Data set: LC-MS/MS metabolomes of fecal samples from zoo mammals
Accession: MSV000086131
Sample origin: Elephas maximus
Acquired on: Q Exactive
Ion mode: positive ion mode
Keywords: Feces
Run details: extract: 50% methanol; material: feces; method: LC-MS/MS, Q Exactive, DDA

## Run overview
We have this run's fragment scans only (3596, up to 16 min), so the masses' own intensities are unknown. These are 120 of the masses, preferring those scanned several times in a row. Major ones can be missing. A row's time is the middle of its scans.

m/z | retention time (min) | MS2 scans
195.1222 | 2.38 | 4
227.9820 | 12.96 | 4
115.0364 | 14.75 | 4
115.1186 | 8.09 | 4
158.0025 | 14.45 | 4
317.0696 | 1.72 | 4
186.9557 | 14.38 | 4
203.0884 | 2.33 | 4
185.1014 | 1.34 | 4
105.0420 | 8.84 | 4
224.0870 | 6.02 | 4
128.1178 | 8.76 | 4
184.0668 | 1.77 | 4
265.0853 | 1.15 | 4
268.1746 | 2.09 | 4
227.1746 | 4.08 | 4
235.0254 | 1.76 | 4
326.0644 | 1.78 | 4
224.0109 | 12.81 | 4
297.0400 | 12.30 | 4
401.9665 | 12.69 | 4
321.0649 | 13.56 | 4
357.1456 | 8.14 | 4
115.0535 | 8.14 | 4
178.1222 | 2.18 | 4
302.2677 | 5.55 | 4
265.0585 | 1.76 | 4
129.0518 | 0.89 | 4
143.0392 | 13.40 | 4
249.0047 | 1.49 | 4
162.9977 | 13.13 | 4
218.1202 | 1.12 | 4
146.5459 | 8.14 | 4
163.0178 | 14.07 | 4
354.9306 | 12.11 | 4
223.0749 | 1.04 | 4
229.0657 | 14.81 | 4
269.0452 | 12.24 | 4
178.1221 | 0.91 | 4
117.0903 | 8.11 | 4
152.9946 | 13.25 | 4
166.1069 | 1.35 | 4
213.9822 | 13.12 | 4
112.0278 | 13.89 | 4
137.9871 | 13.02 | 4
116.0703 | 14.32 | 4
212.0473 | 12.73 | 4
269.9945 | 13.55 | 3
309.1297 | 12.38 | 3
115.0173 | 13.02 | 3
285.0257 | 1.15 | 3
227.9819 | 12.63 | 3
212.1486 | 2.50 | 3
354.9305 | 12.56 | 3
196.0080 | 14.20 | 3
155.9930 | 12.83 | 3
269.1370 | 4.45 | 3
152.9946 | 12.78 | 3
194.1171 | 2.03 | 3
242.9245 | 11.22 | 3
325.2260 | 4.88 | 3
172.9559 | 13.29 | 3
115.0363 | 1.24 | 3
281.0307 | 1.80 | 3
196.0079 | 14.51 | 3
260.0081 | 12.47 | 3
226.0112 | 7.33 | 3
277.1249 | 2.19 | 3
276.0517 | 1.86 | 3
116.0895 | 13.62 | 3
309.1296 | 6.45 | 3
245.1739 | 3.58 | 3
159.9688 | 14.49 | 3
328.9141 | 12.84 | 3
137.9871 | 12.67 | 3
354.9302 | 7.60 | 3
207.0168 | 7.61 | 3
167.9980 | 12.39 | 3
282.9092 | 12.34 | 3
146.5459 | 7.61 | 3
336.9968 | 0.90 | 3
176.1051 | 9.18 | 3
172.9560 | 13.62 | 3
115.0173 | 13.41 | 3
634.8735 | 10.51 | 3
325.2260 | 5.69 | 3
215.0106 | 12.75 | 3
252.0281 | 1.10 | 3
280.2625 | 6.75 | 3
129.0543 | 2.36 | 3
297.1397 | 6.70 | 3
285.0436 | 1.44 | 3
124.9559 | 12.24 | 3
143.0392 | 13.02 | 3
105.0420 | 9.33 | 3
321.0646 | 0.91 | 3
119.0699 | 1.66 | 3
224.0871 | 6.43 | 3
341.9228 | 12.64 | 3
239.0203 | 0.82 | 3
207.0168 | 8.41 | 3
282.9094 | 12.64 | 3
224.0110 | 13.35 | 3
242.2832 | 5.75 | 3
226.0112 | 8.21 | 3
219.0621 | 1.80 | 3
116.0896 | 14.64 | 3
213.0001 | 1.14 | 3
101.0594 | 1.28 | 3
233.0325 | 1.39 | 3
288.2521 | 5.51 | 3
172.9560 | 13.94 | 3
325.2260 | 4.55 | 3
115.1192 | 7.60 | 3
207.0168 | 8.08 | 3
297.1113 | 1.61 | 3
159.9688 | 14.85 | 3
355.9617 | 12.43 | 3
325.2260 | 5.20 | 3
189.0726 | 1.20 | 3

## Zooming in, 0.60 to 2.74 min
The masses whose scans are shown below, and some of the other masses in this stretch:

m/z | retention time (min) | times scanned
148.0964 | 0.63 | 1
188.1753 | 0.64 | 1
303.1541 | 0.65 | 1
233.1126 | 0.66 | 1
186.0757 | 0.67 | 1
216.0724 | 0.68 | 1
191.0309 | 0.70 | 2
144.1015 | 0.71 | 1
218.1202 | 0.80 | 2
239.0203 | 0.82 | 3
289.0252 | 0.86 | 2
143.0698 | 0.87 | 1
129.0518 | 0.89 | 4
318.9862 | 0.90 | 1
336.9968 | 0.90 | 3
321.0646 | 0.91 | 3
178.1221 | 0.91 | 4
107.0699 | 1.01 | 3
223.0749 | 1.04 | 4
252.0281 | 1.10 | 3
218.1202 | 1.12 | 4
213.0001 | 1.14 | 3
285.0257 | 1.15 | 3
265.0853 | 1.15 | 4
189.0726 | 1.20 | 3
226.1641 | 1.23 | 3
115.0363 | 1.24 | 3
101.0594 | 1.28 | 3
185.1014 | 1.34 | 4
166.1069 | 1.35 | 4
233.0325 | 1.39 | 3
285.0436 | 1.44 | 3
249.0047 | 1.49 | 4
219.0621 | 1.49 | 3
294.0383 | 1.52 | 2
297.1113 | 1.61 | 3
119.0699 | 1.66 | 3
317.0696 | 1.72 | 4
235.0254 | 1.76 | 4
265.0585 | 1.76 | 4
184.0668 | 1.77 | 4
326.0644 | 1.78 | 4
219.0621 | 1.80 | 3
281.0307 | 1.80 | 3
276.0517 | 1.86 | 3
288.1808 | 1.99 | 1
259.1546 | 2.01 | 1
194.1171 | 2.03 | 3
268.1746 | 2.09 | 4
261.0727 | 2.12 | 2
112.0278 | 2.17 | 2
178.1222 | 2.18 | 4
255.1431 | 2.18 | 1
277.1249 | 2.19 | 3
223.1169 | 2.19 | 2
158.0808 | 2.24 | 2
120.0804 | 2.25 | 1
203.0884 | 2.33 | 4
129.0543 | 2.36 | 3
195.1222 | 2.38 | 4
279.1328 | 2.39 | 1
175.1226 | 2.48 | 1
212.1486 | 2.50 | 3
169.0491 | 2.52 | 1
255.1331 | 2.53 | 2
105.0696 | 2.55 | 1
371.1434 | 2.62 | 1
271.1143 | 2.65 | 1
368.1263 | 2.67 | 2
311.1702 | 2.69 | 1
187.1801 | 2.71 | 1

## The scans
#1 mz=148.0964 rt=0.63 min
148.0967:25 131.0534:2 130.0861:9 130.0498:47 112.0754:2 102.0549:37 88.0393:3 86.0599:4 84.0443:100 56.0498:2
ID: Ion formula C6H14NO3+; adduct and structure open.
Peaks: 148.0967: C6H14NO3+ precursor; 130.0861: C6H12NO2+ loss of H2O; 102.0549: C4H8NO2+ loss of C2H6O; 84.0443: C4H6NO+

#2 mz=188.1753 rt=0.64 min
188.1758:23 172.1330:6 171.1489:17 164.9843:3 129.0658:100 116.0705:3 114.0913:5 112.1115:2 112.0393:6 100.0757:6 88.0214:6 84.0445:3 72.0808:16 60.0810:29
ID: Likely formula C9H21N3O ([M+H]+, ion C9H22N3O+). Much of the strong signal is not assigned to this ion.

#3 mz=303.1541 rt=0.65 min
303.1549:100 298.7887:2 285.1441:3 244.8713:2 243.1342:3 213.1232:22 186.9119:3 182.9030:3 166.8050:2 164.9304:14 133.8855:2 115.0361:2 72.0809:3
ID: Precursor loses H2O to 285.1441, C2H4O2 to 243.1342. By mass alone: 72.0809 C4H10N+.

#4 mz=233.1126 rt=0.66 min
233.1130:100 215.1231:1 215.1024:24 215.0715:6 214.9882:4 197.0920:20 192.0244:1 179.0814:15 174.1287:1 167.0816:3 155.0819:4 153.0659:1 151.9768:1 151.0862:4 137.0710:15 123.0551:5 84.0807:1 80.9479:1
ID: Likely formula C9H16N2O5 ([M+H]+, ion C9H17N2O5+).
Peaks: 233.1130: C9H17N2O5+ precursor; 215.1024: C9H15N2O4+ loss of H2O; 197.0920: C9H13N2O3+ loss of 2 H2O; 179.0814: C9H11N2O2+ loss of 3 H2O; 167.0816: C8H11N2O2+; 155.0819: C7H11N2O2+ loss of C2H6O3; 151.0862: C8H11N2O+; 137.0710: C7H9N2O+; 123.0551: C6H7N2O+; 84.0807: C5H10N+
Ranked candidates for C9H16N2O5 [M+H]+: CC(O)c1ncc(C(O)C(O)C(O)CO)[nH]1, p=0.44; other, p=0.56

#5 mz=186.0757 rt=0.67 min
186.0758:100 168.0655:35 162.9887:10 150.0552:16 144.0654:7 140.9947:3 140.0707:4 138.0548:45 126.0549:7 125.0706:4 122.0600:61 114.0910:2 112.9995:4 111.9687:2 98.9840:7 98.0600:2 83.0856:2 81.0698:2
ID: Ion formula C8H12NO4+; adduct and structure open.
Peaks: 186.0758: C8H12NO4+ precursor; 168.0655: C8H10NO3+ loss of H2O; 150.0552: C8H8NO2+ loss of 2 H2O; 144.0654: C6H10NO3+ loss of C2H2O; 140.0707: C7H10NO2+ loss of CH2O2; 138.0548: C7H8NO2+ loss of CH4O2; 126.0549: C6H8NO2+ loss of C2H4O2; 122.0600: C7H8NO+ loss of CH2O2 + H2O

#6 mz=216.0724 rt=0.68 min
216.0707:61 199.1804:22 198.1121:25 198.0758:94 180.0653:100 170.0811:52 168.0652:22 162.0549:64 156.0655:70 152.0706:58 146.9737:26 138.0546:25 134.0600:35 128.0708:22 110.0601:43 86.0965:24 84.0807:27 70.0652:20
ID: By mass alone: 170.0811 C8H12NO3+, 168.0652 C8H10NO3+, 156.0655 C7H10NO3+, 152.0706 C8H10NO2+, 138.0546 C7H8NO2+, 84.0807 C5H10N+. Commonly read as 84.0807 (lysine or pipecolate immonium), though other structures fit.

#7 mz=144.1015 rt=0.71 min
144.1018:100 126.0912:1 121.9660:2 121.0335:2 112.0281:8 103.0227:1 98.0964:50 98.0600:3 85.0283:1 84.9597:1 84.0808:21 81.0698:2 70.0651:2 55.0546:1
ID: Ion formula C7H14NO2+; adduct and structure open.
Peaks: 144.1018: C7H14NO2+ precursor; 98.0964: C6H12N+ loss of CH2O2; 98.0600: C5H8NO+ loss of C2H6O; 84.0808: C5H10N+ loss of C2H4O2; 70.0651: C4H8N+ loss of C3H6O2

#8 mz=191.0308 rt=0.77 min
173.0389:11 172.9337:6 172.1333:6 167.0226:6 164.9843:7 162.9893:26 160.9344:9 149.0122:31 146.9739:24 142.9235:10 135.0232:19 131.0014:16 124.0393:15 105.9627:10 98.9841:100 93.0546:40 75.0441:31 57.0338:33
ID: Ion formula C3H12O7P+; adduct and structure open. This ion alone may not settle the call.
Peaks: 98.9841: H4O4P+ loss of C3H8O3; 93.0546: C3H9O3+ loss of H3PO4; 75.0441: C3H7O2+; 57.0338: C3H5O+

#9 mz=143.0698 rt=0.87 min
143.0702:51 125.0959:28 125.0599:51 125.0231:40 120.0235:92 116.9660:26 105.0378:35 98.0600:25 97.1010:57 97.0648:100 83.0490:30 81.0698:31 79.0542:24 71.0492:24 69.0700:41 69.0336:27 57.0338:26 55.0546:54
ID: Ion formula C7H11O3+; adduct and structure open.
Peaks: 143.0702: C7H11O3+ precursor; 125.0599: C7H9O2+ loss of H2O; 97.0648: C6H9O+ loss of CH2O2; 83.0490: C5H7O+ loss of C2H4O2; 81.0698: C6H9+ loss of CH2O3; 79.0542: C6H7+ loss of CH2O2 + H2O; 71.0492: C4H7O+ loss of C3H4O2; 69.0700: C5H9+ loss of C2H2O3; 69.0336: C4H5O+ loss of C3H6O2; 57.0338: C3H5O+ loss of C4H6O2; 55.0546: C4H7+ loss of C3H4O3

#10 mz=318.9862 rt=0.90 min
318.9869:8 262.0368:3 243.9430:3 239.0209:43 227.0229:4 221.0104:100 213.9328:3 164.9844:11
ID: Precursor loses HPO3 to 239.0209, H3PO4 to 221.0104.

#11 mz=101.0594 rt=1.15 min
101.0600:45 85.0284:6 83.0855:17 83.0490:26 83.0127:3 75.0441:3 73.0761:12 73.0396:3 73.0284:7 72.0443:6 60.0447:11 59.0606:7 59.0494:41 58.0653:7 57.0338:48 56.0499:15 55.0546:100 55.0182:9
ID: Ion formula C5H9O2+; adduct and structure open.
Peaks: 101.0600: C5H9O2+ precursor; 85.0284: C4H5O2+ loss of CH4; 83.0490: C5H7O+ loss of H2O; 73.0284: C3H5O2+ loss of C2H4; 59.0494: C3H7O+ loss of C2H2O; 57.0338: C3H5O+ loss of C2H4O; 55.0546: C4H7+ loss of CH2O2; 55.0182: C3H3O+ loss of C2H6O

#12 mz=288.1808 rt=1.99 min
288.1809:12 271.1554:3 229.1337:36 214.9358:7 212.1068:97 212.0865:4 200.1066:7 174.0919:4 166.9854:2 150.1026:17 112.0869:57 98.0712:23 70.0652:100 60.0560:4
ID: Likely formula C15H21N5O ([M+H]+, ion C15H22N5O+).
Peaks: 288.1809: C15H22N5O+ precursor; 229.1337: C14H17N2O+ loss of CH5N3; 200.1066: C13H14NO+ loss of C2H8N4; 150.1026: C8H12N3+; 112.0869: C5H10N3+; 98.0712: C4H8N3+; 70.0652: C4H8N+
Ranked candidates for C15H21N5O [M+H]+: N=C(N)NCCCC1NCCc2c1[nH]c1ccc(O)cc21, p=0.34; N=C(N)NCCCC1NCCc2c1[nH]c1cc(O)ccc21 (in silico), p=0.05; other, p=0.61

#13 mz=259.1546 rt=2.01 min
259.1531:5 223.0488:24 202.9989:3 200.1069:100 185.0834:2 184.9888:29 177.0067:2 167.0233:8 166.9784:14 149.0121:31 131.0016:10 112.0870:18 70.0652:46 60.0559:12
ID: By mass alone: 112.0870 C5H10N3+, 70.0652 C4H8N+. Commonly read as 70.0652 (proline immonium), though other structures fit.

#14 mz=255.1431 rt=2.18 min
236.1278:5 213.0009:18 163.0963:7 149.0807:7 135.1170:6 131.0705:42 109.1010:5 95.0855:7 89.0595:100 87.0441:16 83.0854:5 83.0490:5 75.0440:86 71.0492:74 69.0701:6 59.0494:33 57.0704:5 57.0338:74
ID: Likely formula C10H22O7 ([M+H]+, ion C10H23O7+).
Peaks: 163.0963: C7H15O4+ loss of C3H8O3; 149.0807: C6H13O4+; 131.0705: C6H11O3+; 109.1010: C8H13+; 95.0855: C7H11+; 89.0595: C4H9O2+; 87.0441: C4H7O2+; 83.0854: C6H11+; 83.0490: C5H7O+; 75.0440: C3H7O2+; 71.0492: C4H7O+; 69.0701: C5H9+; 59.0494: C3H7O+; 57.0704: C4H9+; 57.0338: C3H5O+
Ranked candidates for C10H22O7 [M+H]+: COCC(O)COCC(O)COCC(O)CO, p=0.33; COC(COC(CO)CO)COC(CO)CO, p=0.03; other, p=0.64

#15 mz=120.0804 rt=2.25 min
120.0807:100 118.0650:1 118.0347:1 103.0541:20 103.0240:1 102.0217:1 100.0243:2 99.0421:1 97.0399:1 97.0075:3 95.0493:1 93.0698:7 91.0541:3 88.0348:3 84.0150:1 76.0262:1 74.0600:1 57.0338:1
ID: Ion formula C8H10N+; adduct and structure open.
Peaks: 120.0807: C8H10N+ precursor; 103.0541: C8H7+ loss of NH3; 93.0698: C7H9+ loss of HCN; 91.0541: C7H7+ loss of CH3N

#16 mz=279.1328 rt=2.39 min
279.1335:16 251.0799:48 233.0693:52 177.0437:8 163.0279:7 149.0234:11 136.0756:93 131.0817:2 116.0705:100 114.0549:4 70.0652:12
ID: Likely formula C14H18N2O4 ([M+H]+, ion C14H19N2O4+). Likely class: Carboxylic acids and derivatives.
Peaks: 279.1335: C14H19N2O4+ precursor; 149.0234: C8H5O3+; 136.0756: C8H10NO+; 116.0705: C5H10NO2+; 114.0549: C5H8NO2+; 70.0652: C4H8N+

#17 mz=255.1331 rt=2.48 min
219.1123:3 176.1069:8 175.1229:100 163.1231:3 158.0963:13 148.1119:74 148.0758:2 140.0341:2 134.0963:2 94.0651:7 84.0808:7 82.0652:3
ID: Ion formula C12H19N2O4+; adduct and structure open. Likely class: Carboxylic acids and derivatives.
Peaks: 176.1069: C11H14NO+ loss of CH5NO3; 175.1229: C11H15N2+ loss of CH4O4; 158.0963: C11H12N+; 148.1119: C10H14N+; 94.0651: C6H8N+; 84.0808: C5H10N+

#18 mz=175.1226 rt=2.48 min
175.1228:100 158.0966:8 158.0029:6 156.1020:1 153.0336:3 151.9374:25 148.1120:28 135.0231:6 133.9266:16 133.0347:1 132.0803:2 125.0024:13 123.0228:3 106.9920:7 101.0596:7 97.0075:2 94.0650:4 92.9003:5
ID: Ion formula probably C11H15N2+. May be an in-source fragment.

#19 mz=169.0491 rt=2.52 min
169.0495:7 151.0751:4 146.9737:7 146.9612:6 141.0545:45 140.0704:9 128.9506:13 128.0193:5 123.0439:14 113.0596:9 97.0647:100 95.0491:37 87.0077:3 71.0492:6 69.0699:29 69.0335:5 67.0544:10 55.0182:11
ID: Ion formula C8H9O4+; adduct and structure open.
Peaks: 169.0495: C8H9O4+ precursor; 141.0545: C7H9O3+ loss of CO; 123.0439: C7H7O2+ loss of CH2O2; 113.0596: C6H9O2+ loss of C2O2; 97.0647: C6H9O+ loss of C2O3; 95.0491: C6H7O+ loss of C2H2O3; 71.0492: C4H7O+ loss of C4H2O3; 69.0699: C5H9+ loss of C3O4; 69.0335: C4H5O+; 67.0544: C5H7+; 55.0182: C3H3O+
Ranked candidates for C8H8O4 [M+H]+: Norcantharidin, O=C1OC(=O)C2C3CCC(O3)C12, p=0.11; other, p=0.89

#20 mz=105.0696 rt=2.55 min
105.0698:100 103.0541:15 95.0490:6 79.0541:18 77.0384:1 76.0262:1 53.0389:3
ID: Ion formula C8H9+; adduct and structure open.
Peaks: 105.0698: C8H9+ precursor; 79.0541: C6H7+ loss of C2H2; 53.0389: C4H5+ loss of C4H4

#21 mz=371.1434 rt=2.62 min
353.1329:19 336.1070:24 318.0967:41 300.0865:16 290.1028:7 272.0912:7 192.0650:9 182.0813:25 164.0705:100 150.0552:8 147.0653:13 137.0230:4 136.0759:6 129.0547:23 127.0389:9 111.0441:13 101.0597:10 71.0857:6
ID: Ion formula C16H23N2O8+; adduct and structure open.
Peaks: 336.1070: C16H18NO7+ loss of H2O + NH3; 318.0967: C16H16NO6+ loss of 2 H2O + NH3; 300.0865: C16H14NO5+; 290.1028: C15H16NO5+; 272.0912: C15H14NO4+; 192.0650: C10H10NO3+; 182.0813: C9H12NO3+; 164.0705: C9H10NO2+; 150.0552: C8H8NO2+; 147.0653: C6H11O4+; 136.0759: C8H10NO+; 129.0547: C6H9O3+; 127.0389: C6H7O3+; 111.0441: C6H7O2+; 101.0597: C5H9O2+; 71.0857: C5H11+

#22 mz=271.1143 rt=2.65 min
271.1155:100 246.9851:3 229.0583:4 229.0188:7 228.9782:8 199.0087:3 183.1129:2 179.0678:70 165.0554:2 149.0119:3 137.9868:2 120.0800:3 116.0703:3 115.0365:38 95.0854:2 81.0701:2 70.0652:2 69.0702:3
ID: Likely formula C11H20O6 ([M+Na]+, ion C11H20NaO6+).
Peaks: 271.1155: C11H20NaO6+ precursor; 179.0678: C8H12NaO3+ loss of C3H8O3; 115.0365: C3H8NaO3+; 69.0702: C5H9+

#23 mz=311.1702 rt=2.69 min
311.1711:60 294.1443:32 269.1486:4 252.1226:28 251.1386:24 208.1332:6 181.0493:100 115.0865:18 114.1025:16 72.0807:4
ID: Likely formula C14H22N4O4 ([M+H]+, ion C14H23N4O4+).
Peaks: 311.1711: C14H23N4O4+ precursor; 294.1443: C14H20N3O4+ loss of NH3; 252.1226: C13H18NO4+ loss of CH5N3; 251.1386: C13H19N2O3+ loss of CH4N2O; 208.1332: C12H18NO2+; 181.0493: C9H9O4+; 115.0865: C5H11N2O+; 114.1025: C5H12N3+
Ranked candidates for C14H22N4O4 [M+H]+: COc1cc(C(=O)NCCCCN=C(N)N)cc(OC)c1O, p=0.42; other, p=0.58

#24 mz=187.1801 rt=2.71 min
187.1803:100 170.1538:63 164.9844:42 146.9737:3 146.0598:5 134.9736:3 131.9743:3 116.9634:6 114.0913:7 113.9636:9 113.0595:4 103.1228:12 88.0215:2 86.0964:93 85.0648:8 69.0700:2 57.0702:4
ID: Likely formula C10H22N2O ([M+H]+, ion C10H23N2O+). Likely class: Carboximidic acids and derivatives.
Peaks: 187.1803: C10H23N2O+ precursor; 170.1538: C10H20NO+ loss of NH3; 114.0913: C6H12NO+ loss of C4H11N; 103.1228: C5H15N2+ loss of C5H8O; 86.0964: C5H12N+; 85.0648: C5H9O+; 57.0702: C4H9+

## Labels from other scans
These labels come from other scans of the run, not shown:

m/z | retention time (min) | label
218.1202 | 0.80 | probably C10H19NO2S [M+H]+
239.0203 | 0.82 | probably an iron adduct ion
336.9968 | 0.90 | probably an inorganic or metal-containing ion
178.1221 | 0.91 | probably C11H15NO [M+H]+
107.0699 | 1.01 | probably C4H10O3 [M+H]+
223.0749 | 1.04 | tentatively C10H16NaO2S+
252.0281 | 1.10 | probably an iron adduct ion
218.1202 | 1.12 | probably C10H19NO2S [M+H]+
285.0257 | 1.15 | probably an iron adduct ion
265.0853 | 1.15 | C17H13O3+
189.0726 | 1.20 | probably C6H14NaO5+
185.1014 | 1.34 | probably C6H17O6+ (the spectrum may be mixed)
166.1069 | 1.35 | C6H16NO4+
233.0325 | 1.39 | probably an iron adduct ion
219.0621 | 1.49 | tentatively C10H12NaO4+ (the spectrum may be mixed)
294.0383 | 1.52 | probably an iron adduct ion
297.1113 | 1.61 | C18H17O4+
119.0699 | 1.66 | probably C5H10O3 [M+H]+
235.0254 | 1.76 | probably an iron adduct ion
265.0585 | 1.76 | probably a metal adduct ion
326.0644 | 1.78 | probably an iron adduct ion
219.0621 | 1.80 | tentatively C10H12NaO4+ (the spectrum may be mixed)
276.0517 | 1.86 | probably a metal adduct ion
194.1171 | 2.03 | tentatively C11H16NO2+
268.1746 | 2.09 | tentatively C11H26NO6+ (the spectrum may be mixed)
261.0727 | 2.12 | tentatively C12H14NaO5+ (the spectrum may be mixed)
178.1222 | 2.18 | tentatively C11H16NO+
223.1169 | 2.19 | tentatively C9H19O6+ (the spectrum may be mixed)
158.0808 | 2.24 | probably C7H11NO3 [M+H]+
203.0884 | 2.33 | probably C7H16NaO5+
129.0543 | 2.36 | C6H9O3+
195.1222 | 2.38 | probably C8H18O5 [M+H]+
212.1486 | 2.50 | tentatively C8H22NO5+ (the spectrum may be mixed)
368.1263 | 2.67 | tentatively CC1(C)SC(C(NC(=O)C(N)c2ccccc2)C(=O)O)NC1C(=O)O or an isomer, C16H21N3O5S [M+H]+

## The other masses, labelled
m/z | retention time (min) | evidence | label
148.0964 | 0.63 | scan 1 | C6H14NO3+
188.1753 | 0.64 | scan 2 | probably C9H21N3O [M+H]+ (the spectrum may be mixed)
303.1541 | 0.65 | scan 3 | unknown
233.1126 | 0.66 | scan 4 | probably C9H16N2O5 [M+H]+
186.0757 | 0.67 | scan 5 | C8H12NO4+
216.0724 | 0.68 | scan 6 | unknown
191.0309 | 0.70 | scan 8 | probably C3H12O7P+
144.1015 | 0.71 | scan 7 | C7H14NO2+
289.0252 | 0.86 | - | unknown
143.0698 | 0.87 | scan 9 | C7H11O3+
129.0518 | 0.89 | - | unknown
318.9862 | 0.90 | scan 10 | unknown
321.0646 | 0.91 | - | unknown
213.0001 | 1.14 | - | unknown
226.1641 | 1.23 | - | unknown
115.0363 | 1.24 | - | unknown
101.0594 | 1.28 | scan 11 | C5H9O2+
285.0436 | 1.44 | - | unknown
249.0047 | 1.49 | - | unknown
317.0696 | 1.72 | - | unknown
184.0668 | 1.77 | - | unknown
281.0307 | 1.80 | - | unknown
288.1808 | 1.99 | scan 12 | probably C15H21N5O [M+H]+
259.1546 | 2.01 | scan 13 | unknown
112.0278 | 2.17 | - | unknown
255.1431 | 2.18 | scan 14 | probably C10H22O7 [M+H]+
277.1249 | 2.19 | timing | probably [M+Na]+ of the molecule that gives 255.1431 (C10H22O7)
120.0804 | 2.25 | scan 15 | C8H10N+
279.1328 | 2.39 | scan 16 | probably C14H18N2O4 [M+H]+
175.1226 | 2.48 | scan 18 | tentatively C11H15N2+
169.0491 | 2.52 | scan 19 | C8H9O4+
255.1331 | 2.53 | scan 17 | C12H19N2O4+
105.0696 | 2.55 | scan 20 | C8H9+
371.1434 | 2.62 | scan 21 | C16H23N2O8+
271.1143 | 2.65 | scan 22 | probably C11H20O6 [M+Na]+
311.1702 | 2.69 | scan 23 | probably C14H22N4O4 [M+H]+
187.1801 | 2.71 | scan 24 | probably C10H22N2O [M+H]+

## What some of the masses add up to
- At 2.18 min, 2 masses probably come from one molecule, C10H22O7: 255.1431 [M+H]+ and 277.1249 [M+Na]+.